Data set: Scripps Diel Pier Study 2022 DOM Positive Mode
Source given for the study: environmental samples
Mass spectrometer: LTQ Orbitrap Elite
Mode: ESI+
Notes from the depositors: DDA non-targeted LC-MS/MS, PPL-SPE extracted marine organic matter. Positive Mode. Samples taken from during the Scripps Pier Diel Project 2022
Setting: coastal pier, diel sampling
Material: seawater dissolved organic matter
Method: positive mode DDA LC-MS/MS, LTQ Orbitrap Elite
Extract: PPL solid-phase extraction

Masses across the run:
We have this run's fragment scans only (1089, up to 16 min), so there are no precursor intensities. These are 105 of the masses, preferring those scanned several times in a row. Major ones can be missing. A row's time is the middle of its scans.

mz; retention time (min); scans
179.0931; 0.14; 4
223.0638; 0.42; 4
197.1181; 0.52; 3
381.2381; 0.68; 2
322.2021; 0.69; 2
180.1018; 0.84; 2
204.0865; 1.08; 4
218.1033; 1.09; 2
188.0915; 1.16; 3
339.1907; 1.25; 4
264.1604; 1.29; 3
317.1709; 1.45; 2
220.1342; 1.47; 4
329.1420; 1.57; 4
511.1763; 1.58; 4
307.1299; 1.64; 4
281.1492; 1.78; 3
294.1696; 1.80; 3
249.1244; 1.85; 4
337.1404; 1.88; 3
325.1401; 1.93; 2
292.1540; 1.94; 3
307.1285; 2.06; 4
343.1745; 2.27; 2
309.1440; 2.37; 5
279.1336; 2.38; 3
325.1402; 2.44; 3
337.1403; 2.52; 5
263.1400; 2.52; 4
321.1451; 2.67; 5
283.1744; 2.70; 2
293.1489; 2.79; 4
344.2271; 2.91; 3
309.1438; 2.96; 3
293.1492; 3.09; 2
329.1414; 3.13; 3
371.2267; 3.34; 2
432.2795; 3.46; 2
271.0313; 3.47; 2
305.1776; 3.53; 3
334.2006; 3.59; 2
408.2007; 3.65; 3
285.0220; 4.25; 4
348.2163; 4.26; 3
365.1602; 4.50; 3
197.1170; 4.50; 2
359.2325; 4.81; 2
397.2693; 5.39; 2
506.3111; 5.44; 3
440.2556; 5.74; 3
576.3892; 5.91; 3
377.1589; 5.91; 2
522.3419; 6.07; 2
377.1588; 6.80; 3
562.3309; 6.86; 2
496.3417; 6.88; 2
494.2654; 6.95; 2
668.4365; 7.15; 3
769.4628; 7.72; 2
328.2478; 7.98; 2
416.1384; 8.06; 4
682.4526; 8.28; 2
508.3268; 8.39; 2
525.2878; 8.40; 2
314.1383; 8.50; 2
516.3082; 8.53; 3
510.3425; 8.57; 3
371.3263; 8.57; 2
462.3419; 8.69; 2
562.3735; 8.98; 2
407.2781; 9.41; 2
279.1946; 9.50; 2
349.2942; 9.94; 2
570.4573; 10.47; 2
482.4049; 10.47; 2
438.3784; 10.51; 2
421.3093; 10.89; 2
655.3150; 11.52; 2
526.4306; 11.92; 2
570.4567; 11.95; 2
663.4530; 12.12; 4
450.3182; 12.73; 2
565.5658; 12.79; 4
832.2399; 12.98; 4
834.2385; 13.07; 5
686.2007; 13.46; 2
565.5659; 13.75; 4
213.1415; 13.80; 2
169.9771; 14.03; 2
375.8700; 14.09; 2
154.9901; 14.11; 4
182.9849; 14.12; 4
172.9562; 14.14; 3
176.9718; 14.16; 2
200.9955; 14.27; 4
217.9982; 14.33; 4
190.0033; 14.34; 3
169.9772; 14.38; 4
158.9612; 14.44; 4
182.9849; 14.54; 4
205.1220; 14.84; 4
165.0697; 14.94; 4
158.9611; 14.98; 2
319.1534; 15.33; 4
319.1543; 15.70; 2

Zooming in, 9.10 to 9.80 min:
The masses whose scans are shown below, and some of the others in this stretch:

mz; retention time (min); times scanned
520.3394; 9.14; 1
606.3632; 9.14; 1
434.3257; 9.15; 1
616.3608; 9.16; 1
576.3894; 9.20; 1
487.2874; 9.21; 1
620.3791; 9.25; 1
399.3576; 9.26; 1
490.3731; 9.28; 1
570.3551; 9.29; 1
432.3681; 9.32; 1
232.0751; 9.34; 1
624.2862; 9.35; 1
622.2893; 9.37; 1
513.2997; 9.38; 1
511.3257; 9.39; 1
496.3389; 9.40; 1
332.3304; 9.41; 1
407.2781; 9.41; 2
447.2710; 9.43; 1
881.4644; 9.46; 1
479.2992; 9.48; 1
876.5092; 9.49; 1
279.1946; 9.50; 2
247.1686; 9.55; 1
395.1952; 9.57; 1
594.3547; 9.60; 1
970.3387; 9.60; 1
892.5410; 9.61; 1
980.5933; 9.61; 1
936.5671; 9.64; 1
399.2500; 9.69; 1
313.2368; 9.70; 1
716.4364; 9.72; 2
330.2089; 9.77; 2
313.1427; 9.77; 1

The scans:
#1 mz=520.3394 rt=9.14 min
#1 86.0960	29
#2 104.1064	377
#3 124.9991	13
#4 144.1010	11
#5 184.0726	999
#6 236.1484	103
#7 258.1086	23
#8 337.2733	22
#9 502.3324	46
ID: lysophosphatidylcholine; LPC 18:2; C26H50NO7P; [M+H]+.
Annotated peaks:
- 184.0726 = C5H15NO4P+
- 104.1064 = C5H14NO+

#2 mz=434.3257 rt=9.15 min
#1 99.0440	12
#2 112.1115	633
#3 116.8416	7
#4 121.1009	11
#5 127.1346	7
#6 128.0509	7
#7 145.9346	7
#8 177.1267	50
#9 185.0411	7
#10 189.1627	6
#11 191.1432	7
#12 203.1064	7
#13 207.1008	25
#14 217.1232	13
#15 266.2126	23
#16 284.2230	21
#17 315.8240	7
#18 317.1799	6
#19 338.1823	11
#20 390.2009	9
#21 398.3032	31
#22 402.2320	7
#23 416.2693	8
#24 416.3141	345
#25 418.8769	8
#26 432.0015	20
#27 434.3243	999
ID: Composition C26H44NO4+; not identified further. Likely class: Steroids and steroid derivatives.
Annotated peaks:
- 434.3243 = C26H44NO4+ precursor
- 416.3141 = C26H42NO3+ (H2O lost)
- 398.3032 = C26H40NO2+ (2 H2O lost)
- 177.1267 = C12H17O+
- 112.1115 = C7H14N+

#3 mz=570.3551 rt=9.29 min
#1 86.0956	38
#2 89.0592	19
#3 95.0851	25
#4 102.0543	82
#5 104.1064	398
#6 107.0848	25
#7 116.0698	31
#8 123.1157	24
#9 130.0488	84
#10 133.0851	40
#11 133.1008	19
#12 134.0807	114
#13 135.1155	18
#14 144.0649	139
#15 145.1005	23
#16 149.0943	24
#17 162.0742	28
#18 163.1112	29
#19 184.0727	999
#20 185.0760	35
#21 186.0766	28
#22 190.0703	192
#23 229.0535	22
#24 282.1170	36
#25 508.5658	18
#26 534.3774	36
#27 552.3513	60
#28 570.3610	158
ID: LPC 22:5, C30H52NO7P, [M+H]+; lysophosphatidylcholine by its class-specific fragments.
Annotated peaks:
- 184.0727 = C5H15NO4P+
- 144.0649 = C6H10NO3+
- 134.0807 = C5H12NO3+
- 130.0488 = C5H8NO3+
- 104.1064 = C5H14NO+
- 102.0543 = C4H8NO2+

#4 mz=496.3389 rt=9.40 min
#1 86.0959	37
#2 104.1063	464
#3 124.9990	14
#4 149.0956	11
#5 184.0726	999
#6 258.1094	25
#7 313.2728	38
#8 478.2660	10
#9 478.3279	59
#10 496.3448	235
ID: Lipid: LPC 16:0 (C24H50NO7P, [M+H]+).
Annotated peaks:
- 478.3279 = C24H49NO6P+ (H2O lost)
- 184.0726 = C5H15NO4P+
- 104.1063 = C5H14NO+

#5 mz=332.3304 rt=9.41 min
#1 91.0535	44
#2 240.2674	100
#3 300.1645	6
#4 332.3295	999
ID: Likely Benzyl-dimethyl-tetradecylammonium, CCCCCCCCCCCCCC[N+](C)(C)Cc1ccccc1 or a close isomer (C23H42N, [M]+). Likely class: Benzene and substituted derivatives.
Annotated peaks:
- 332.3295 = C23H42N+ precursor
- 240.2674 = C16H34N+ (C7H8 lost)
- 91.0535 = C7H7+
Candidates, with the chance of each:
- Benzyl-dimethyl-tetradecylammonium, CCCCCCCCCCCCCC[N+](C)(C)Cc1ccccc1 as [M]+, p=0.49
- N-benzyl-14-methylpentadecan-1-amine, CC(C)CCCCCCCCCCCCCNCc1ccccc1 as [M+H]+, p=0.10
- N-benzylhexadecan-1-amine, CCCCCCCCCCCCCCCCNCc1ccccc1 as [M+H]+, p=0.05
- something else, p=0.36

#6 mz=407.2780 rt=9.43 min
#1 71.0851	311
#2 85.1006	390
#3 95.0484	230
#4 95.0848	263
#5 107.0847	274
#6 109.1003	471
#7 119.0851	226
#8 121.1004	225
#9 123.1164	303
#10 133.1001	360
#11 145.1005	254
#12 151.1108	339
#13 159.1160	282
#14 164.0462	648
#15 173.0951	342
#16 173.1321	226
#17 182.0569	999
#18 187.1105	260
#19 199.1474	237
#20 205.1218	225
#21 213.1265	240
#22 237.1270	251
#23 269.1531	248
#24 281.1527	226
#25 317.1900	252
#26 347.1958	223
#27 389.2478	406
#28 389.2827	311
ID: Ion C24H39O5+, likely [M+H]+ of C24H38O5; structure open.
Annotated peaks:
- 213.1265 = C15H17O+
- 205.1218 = C13H17O2+
- 199.1474 = C15H19+
- 187.1105 = C13H15O+
- 182.0569 = C9H10O4+•
- 173.1321 = C13H17+
- 173.0951 = C12H13O+
- 164.0462 = C9H8O3+•
- 159.1160 = C12H15+
- 151.1108 = C10H15O+
- 145.1005 = C11H13+
- 133.1001 = C10H13+
- 123.1164 = C9H15+
- 121.1004 = C9H13+
- 119.0851 = C9H11+
- 109.1003 = C8H13+
- 107.0847 = C8H11+
- 95.0848 = C7H11+
- 95.0484 = C6H7O+
- 85.1006 = C6H13+
- 71.0851 = C5H11+

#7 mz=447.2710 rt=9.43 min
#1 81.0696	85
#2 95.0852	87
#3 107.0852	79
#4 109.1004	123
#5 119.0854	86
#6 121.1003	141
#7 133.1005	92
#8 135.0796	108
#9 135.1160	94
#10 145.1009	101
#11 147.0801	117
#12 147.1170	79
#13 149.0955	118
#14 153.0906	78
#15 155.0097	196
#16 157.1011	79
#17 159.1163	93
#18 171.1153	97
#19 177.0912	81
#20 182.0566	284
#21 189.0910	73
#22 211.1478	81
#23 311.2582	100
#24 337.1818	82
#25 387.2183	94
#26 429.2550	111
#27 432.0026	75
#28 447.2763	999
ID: By mass alone: 159.1163 C12H15+, 153.0906 C9H13O2+, 149.0955 C10H13O+, 145.1009 C11H13+, 135.1160 C10H15+, 135.0796 C9H11O+, 133.1005 C10H13+, 121.1003 C9H13+, 119.0854 C9H11+, 109.1004 C8H13+, 107.0852 C8H11+, 95.0852 C7H11+, 81.0696 C6H9+.

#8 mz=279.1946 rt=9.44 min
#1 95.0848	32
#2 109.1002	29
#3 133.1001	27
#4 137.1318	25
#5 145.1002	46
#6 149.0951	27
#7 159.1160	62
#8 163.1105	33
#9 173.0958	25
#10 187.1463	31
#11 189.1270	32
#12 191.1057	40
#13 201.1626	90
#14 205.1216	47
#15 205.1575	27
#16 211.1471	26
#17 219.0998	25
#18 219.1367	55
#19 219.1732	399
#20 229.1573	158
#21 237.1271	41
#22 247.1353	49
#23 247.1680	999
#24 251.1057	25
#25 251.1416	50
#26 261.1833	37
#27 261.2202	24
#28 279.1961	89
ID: Composition C17H27O3+; not identified further.
Annotated peaks:
- 279.1961 = C17H27O3+ precursor
- 247.1680 = C16H23O2+ (CH4O lost)
- 229.1573 = C16H21O+
- 219.1732 = C15H23O+ (C2H4O2 lost)
- 219.1367 = C14H19O2+ (C3H8O lost)
- 205.1216 = C13H17O2+ (C4H10O lost)
- 201.1626 = C15H21+ (C2H6O3 lost)
- 191.1057 = C12H15O2+ (C5H12O lost)
- 159.1160 = C12H15+ (C5H12O3 lost)
- 145.1002 = C11H13+ (C6H14O3 lost)

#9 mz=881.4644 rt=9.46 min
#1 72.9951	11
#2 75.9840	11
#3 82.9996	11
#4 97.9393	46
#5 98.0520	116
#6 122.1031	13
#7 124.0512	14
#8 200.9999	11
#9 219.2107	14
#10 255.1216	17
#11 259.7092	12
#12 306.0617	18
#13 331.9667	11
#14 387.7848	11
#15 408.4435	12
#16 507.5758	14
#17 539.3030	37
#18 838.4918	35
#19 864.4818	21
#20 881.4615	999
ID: Composition C47H70NaO14+; not identified further. This ion alone may not settle the call.

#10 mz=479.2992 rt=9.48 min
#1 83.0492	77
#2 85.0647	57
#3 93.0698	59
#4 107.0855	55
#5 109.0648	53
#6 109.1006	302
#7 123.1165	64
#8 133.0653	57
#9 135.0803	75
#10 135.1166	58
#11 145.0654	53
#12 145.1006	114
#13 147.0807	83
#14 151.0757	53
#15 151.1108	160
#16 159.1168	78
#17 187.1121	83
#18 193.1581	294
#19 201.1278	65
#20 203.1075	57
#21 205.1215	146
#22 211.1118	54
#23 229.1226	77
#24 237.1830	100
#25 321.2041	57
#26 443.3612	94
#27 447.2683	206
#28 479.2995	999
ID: Composition C27H43O7+; not identified further.
Annotated peaks:
- 479.2995 = C27H43O7+ precursor
- 321.2041 = C19H29O4+ (C8H14O3 lost)
- 237.1830 = C15H25O2+
- 205.1215 = C13H17O2+
- 193.1581 = C13H21O+
- 159.1168 = C12H15+
- 151.1108 = C10H15O+
- 147.0807 = C10H11O+
- 145.1006 = C11H13+
- 135.1166 = C10H15+
- 135.0803 = C9H11O+
- 123.1165 = C9H15+
- 109.1006 = C8H13+
- 109.0648 = C7H9O+
- 107.0855 = C8H11+
- 93.0698 = C7H9+
- 85.0647 = C5H9O+
- 83.0492 = C5H7O+

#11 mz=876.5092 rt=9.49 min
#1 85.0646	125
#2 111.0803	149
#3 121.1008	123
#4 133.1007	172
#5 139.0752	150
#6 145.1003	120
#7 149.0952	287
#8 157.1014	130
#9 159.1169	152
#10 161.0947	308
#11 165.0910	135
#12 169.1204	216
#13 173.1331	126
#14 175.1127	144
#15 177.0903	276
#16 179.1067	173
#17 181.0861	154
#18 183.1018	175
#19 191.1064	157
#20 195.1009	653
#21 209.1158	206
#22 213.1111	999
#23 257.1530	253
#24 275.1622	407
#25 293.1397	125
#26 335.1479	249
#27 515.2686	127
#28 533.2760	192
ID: Level 3: C47H70O14 | [M+NH4]+ | pectenotoxin 2 or isomer | CC1=CC(C)CC2(C)CCC(O2)C23CCC(C)(CC(O2)C2OC(C)(CC2=O)C(O)C2CCC4(CCCC(O4)C(C)C(=O)OC4CC(C5(O)OCCC(C)C5O)OC4C=C1)O2)O3. Belongs to Phenylpropanoids and polyketides / Macrolides and analogues.
Annotated peaks:
- 335.1479 = C18H23O6+
- 293.1397 = C19H19NO2+•
- 275.1622 = C17H23O3+
- 257.1530 = C17H21O2+
- 213.1111 = C11H17O4+
- 209.1158 = C12H17O3+
- 195.1009 = C11H15O3+
- 191.1064 = C12H15O2+
- 179.1067 = C11H15O2+
- 177.0903 = C11H13O2+
- 165.0910 = C10H13O2+
- 161.0947 = C11H13O+
- 159.1169 = C12H15+
- 149.0952 = C10H13O+
- 139.0752 = C8H11O2+
- 133.1007 = C10H13+
- 111.0803 = C7H11O+
- 85.0646 = C5H9O+

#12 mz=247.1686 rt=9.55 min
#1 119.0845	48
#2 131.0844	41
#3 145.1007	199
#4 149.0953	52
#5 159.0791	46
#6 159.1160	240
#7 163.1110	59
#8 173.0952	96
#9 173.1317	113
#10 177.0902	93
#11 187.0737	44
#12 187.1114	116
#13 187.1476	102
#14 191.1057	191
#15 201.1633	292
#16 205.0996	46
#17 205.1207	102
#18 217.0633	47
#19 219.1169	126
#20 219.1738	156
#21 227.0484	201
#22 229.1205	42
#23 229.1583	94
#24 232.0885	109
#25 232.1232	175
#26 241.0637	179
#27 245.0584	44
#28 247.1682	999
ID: Composition C16H23O2+; not identified further.
Annotated peaks:
- 247.1682 = C16H23O2+ precursor
- 229.1583 = C16H21O+ (H2O lost)
- 219.1738 = C15H23O+ (CO lost)
- 205.1207 = C13H17O2+ (C3H6 lost)
- 201.1633 = C15H21+ (CH2O2 lost)
- 191.1057 = C12H15O2+ (C4H8 lost)
- 187.1476 = C14H19+ (C2H4O2 lost)
- 187.1114 = C13H15O+ (C3H8O lost)
- 177.0902 = C11H13O2+ (C5H10 lost)
- 173.1317 = C13H17+ (C3H6O2 lost)
- 173.0952 = C12H13O+ (C4H10O lost)
- 163.1110 = C11H15O+ (C5H8O lost)
- 159.1160 = C12H15+ (C4H8O2 lost)
- 159.0791 = C11H11O+ (C5H12O lost)
- 149.0953 = C10H13O+ (C6H10O lost)
- 145.1007 = C11H13+ (C5H10O2 lost)
- 131.0844 = C10H11+ (C6H12O2 lost)
- 119.0845 = C9H11+ (C7H12O2 lost)

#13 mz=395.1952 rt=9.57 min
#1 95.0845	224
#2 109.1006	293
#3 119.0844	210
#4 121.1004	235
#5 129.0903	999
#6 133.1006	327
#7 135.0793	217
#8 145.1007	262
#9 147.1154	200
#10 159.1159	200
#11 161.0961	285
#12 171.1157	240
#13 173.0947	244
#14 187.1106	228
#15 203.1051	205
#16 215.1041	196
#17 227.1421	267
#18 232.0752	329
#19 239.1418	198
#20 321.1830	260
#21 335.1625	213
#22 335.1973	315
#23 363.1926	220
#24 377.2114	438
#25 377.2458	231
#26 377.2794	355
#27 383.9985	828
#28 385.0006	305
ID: Best ion formula, uncertain: C23H27N2O4+. This scan alone may not settle the call.
Annotated peaks:
- 335.1625 = C22H23O3+ (CH4N2O lost)
- 321.1830 = C22H25O2+ (CH2N2O2 lost)
- 239.1418 = C17H19O+ (C6H8N2O3 lost)
- 232.0752 = C16H10NO+ (C7H17NO3 lost)
- 227.1421 = C16H19O+ (C7H8N2O3 lost)
- 203.1051 = C13H15O2+ (C10H12N2O2 lost)
- 187.1106 = C13H15O+
- 173.0947 = C12H13O+
- 171.1157 = C13H15+
- 161.0961 = C11H13O+
- 159.1159 = C12H15+
- 147.1154 = C11H15+
- 145.1007 = C11H13+
- 135.0793 = C9H11O+
- 133.1006 = C10H13+
- 129.0903 = C7H13O2+
- 121.1004 = C9H13+
- 119.0844 = C9H11+
- 109.1006 = C8H13+
- 95.0845 = C7H11+

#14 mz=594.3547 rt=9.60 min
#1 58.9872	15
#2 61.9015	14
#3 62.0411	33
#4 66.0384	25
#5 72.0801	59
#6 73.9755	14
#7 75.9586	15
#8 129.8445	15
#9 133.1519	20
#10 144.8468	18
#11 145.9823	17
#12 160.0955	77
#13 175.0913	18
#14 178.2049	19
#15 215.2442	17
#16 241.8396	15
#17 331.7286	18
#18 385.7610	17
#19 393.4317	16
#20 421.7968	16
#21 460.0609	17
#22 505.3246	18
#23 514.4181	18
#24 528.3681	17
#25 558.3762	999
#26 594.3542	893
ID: Mass differences fit HCl to 558.3762. By mass alone: 72.0801 C4H10N+.

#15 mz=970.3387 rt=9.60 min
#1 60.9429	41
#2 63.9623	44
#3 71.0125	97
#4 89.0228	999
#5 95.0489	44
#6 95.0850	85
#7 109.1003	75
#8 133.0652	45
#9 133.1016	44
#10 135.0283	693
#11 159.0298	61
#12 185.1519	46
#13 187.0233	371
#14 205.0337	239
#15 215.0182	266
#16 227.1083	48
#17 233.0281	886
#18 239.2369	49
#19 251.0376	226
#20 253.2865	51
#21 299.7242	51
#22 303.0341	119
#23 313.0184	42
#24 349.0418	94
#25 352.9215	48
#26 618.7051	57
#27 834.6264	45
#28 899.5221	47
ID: Best ion formula, uncertain: C40H60NO26+.
Annotated peaks:
- 313.0184 = C12H9O10+
- 303.0341 = C11H11O10+
- 233.0281 = C8H9O8+
- 215.0182 = C8H7O7+
- 205.0337 = C7H9O7+
- 187.0233 = C7H7O6+
- 185.1519 = C11H21O2+
- 135.0283 = C4H7O5+
- 133.0652 = C9H9O+
- 109.1003 = C8H13+
- 95.0850 = C7H11+
- 95.0489 = C6H7O+
- 89.0228 = C3H5O3+
- 71.0125 = C3H3O2+

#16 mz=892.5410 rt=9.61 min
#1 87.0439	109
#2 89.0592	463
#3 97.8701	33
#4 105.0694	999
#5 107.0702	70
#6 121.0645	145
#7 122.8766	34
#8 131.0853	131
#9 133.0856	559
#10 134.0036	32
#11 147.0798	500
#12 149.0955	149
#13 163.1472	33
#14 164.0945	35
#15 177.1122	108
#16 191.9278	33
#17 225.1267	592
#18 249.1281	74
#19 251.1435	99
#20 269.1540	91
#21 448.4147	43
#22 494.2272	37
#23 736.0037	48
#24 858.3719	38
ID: Ion C48H78NO14+, likely [M+NH4]+ of C48H74O14; structure open. Likely class: Benzene and substituted derivatives.
Annotated peaks:
- 225.1267 = C16H17O+
- 149.0955 = C10H13O+
- 147.0798 = C10H11O+
- 131.0853 = C10H11+
- 121.0645 = C8H9O+
- 107.0702 = C4H11O3+
- 105.0694 = C8H9+
- 87.0439 = C4H7O2+

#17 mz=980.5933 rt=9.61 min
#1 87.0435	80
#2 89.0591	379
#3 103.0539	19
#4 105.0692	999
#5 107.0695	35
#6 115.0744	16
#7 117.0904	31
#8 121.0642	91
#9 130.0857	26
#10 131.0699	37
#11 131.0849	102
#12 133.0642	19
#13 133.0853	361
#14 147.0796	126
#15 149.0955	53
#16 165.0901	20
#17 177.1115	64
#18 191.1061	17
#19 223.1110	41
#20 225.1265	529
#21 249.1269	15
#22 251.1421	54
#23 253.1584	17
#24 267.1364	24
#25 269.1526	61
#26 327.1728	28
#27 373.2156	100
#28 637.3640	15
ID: By mass alone: 149.0955 C10H13O+, 133.0853 C6H13O3+, 131.0849 C10H11+, 121.0642 C8H9O+, 105.0692 C8H9+, 89.0591 C4H9O2+, 87.0435 C4H7O2+. Possible markers: 133.0853 (polyethylene glycol unit), 89.0591 (polyethylene glycol unit).

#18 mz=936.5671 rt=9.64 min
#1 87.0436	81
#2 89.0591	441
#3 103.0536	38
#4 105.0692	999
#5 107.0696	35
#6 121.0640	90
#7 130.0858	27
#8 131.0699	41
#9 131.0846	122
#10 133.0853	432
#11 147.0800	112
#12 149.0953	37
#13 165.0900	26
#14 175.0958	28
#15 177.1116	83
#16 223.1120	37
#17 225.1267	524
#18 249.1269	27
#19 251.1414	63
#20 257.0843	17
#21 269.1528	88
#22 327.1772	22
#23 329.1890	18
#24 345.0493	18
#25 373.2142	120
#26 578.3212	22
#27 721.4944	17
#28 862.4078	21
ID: Best ion formula, uncertain: C50H82NO15+.
Annotated peaks:
- 373.2142 = C26H29O2+
- 269.1528 = C18H21O2+
- 251.1414 = C18H19O+
- 225.1267 = C16H17O+
- 177.1116 = C8H17O4+
- 147.0800 = C10H11O+
- 133.0853 = C6H13O3+
- 131.0846 = C10H11+
- 131.0699 = C6H11O3+
- 121.0640 = C8H9O+
- 105.0692 = C8H9+
- 89.0591 = C4H9O2+
- 87.0436 = C4H7O2+

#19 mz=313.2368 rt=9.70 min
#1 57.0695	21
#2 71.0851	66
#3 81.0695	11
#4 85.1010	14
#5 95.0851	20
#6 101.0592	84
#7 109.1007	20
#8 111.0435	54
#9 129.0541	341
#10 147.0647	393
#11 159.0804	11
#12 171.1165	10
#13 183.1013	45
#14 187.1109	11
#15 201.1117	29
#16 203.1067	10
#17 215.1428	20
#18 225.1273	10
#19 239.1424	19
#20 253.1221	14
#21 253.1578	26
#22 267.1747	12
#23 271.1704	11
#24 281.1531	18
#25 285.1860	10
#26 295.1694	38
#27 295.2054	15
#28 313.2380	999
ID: Formula candidates: C18H33O4+, score 0.79. The first would be C18H32O4 as [M+H]+. Assuming C18H33O4+: fragment formulas: 215.1428 C15H19O+, 201.1117 C10H17O4+, 183.1013 C10H15O3+, 147.0647 C6H11O4+, 129.0541 C6H9O3+, 111.0435 C6H7O2+, 109.1007 C8H13+, 101.0592 C5H9O2+, 95.0851 C7H11+, 71.0851 C5H11+, 57.0695 C4H9+. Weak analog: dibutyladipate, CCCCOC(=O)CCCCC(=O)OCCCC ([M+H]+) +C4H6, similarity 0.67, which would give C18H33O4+.

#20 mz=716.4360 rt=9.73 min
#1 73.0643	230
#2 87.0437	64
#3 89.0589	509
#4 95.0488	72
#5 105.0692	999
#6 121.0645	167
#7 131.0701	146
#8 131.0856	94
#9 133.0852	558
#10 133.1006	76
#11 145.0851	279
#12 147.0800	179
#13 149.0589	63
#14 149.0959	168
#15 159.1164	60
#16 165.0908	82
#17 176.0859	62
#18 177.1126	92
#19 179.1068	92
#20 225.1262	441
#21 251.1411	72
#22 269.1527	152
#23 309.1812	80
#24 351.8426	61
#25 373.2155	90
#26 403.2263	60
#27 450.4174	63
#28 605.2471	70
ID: Best ion formula, uncertain: C40H62NO10+.
Annotated peaks:
- 373.2155 = C26H29O2+
- 269.1527 = C18H21O2+
- 251.1411 = C18H19O+
- 225.1262 = C16H17O+
- 179.1068 = C11H15O2+
- 165.0908 = C10H13O2+
- 159.1164 = C12H15+
- 149.0959 = C10H13O+
- 149.0589 = C9H9O2+
- 147.0800 = C10H11O+
- 145.0851 = C7H13O3+
- 133.1006 = C10H13+
- 131.0856 = C10H11+
- 131.0701 = C6H11O3+
- 121.0645 = C8H9O+
- 105.0692 = C8H9+
- 95.0488 = C6H7O+
- 87.0437 = C4H7O2+
- 73.0643 = C4H9O+

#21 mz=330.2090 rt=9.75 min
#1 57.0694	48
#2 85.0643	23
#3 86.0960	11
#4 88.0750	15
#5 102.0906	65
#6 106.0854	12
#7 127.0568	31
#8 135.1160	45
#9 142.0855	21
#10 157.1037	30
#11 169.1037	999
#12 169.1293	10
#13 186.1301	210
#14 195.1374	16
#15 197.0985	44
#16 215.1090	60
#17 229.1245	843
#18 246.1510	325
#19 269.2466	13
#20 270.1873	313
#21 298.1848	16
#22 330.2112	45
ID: Ion C17H32NO3S+, likely [M+H]+ of C17H31NO3S; structure open. Likely class: Carboxylic acids and derivatives.
Annotated peaks:
- 330.2112 = C17H32NO3S+ precursor
- 270.1873 = C15H28NOS+ (C2H4O2 lost)
- 246.1510 = C12H24NO2S+ (C5H8O lost)
- 229.1245 = C12H21O2S+ (C5H11NO lost)
- 215.1090 = C11H19O2S+ (C6H13NO lost)
- 197.0985 = C11H17OS+ (C6H15NO2 lost)
- 186.1301 = C10H20NS+ (C7H12O3 lost)
- 169.1037 = C10H17S+ (C7H15NO3 lost)
- 135.1160 = C10H15+ (C7H17NO3S lost)
- 102.0906 = C5H12NO+
- 57.0694 = C4H9+

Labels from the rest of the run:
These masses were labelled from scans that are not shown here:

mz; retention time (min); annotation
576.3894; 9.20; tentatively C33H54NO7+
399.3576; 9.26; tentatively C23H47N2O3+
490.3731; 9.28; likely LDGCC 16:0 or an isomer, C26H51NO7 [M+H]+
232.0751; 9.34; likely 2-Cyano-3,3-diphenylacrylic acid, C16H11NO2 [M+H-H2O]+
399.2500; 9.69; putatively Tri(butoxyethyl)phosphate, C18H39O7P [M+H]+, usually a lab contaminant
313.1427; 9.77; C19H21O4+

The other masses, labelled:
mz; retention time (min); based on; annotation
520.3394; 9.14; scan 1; LPC 18:2, C26H50NO7P [M+H]+
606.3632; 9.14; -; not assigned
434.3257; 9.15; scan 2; C26H44NO4+
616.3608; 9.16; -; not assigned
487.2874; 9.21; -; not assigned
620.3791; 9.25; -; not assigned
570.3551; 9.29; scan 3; LPC 22:5, C30H52NO7P [M+H]+
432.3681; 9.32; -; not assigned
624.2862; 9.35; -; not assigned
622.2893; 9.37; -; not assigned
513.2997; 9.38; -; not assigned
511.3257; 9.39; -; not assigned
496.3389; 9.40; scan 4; LPC 16:0, C24H50NO7P [M+H]+
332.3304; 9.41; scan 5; likely Benzyl-dimethyl-tetradecylammonium or an isomer, C23H42N [M]+, usually a lab contaminant
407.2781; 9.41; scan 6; probably C24H38O5 [M+H]+
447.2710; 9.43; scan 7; not assigned
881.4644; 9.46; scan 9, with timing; probably [M+Na]+ of the molecule that gives 876.5092 (tentatively pectenotoxin 2 or an isomer)
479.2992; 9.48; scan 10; C27H43O7+
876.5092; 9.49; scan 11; tentatively pectenotoxin 2 or an isomer, C47H70O14 [M+NH4]+
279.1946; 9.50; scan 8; C17H27O3+
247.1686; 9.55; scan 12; C16H23O2+
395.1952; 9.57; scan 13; tentatively C23H27N2O4+
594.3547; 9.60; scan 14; not assigned
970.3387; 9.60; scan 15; tentatively C40H60NO26+
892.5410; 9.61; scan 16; probably C48H74O14 [M+NH4]+
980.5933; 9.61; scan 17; not assigned
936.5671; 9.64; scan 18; tentatively C50H82NO15+
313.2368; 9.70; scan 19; not assigned
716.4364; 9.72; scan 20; tentatively C40H62NO10+
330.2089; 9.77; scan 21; probably C17H31NO3S [M+H]+

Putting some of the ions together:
- At 9.49 min, 2 masses probably come from one molecule, tentatively pectenotoxin 2 or an isomer (C47H70O14): 876.5092 [M+NH4]+ and 881.4644 [M+Na]+.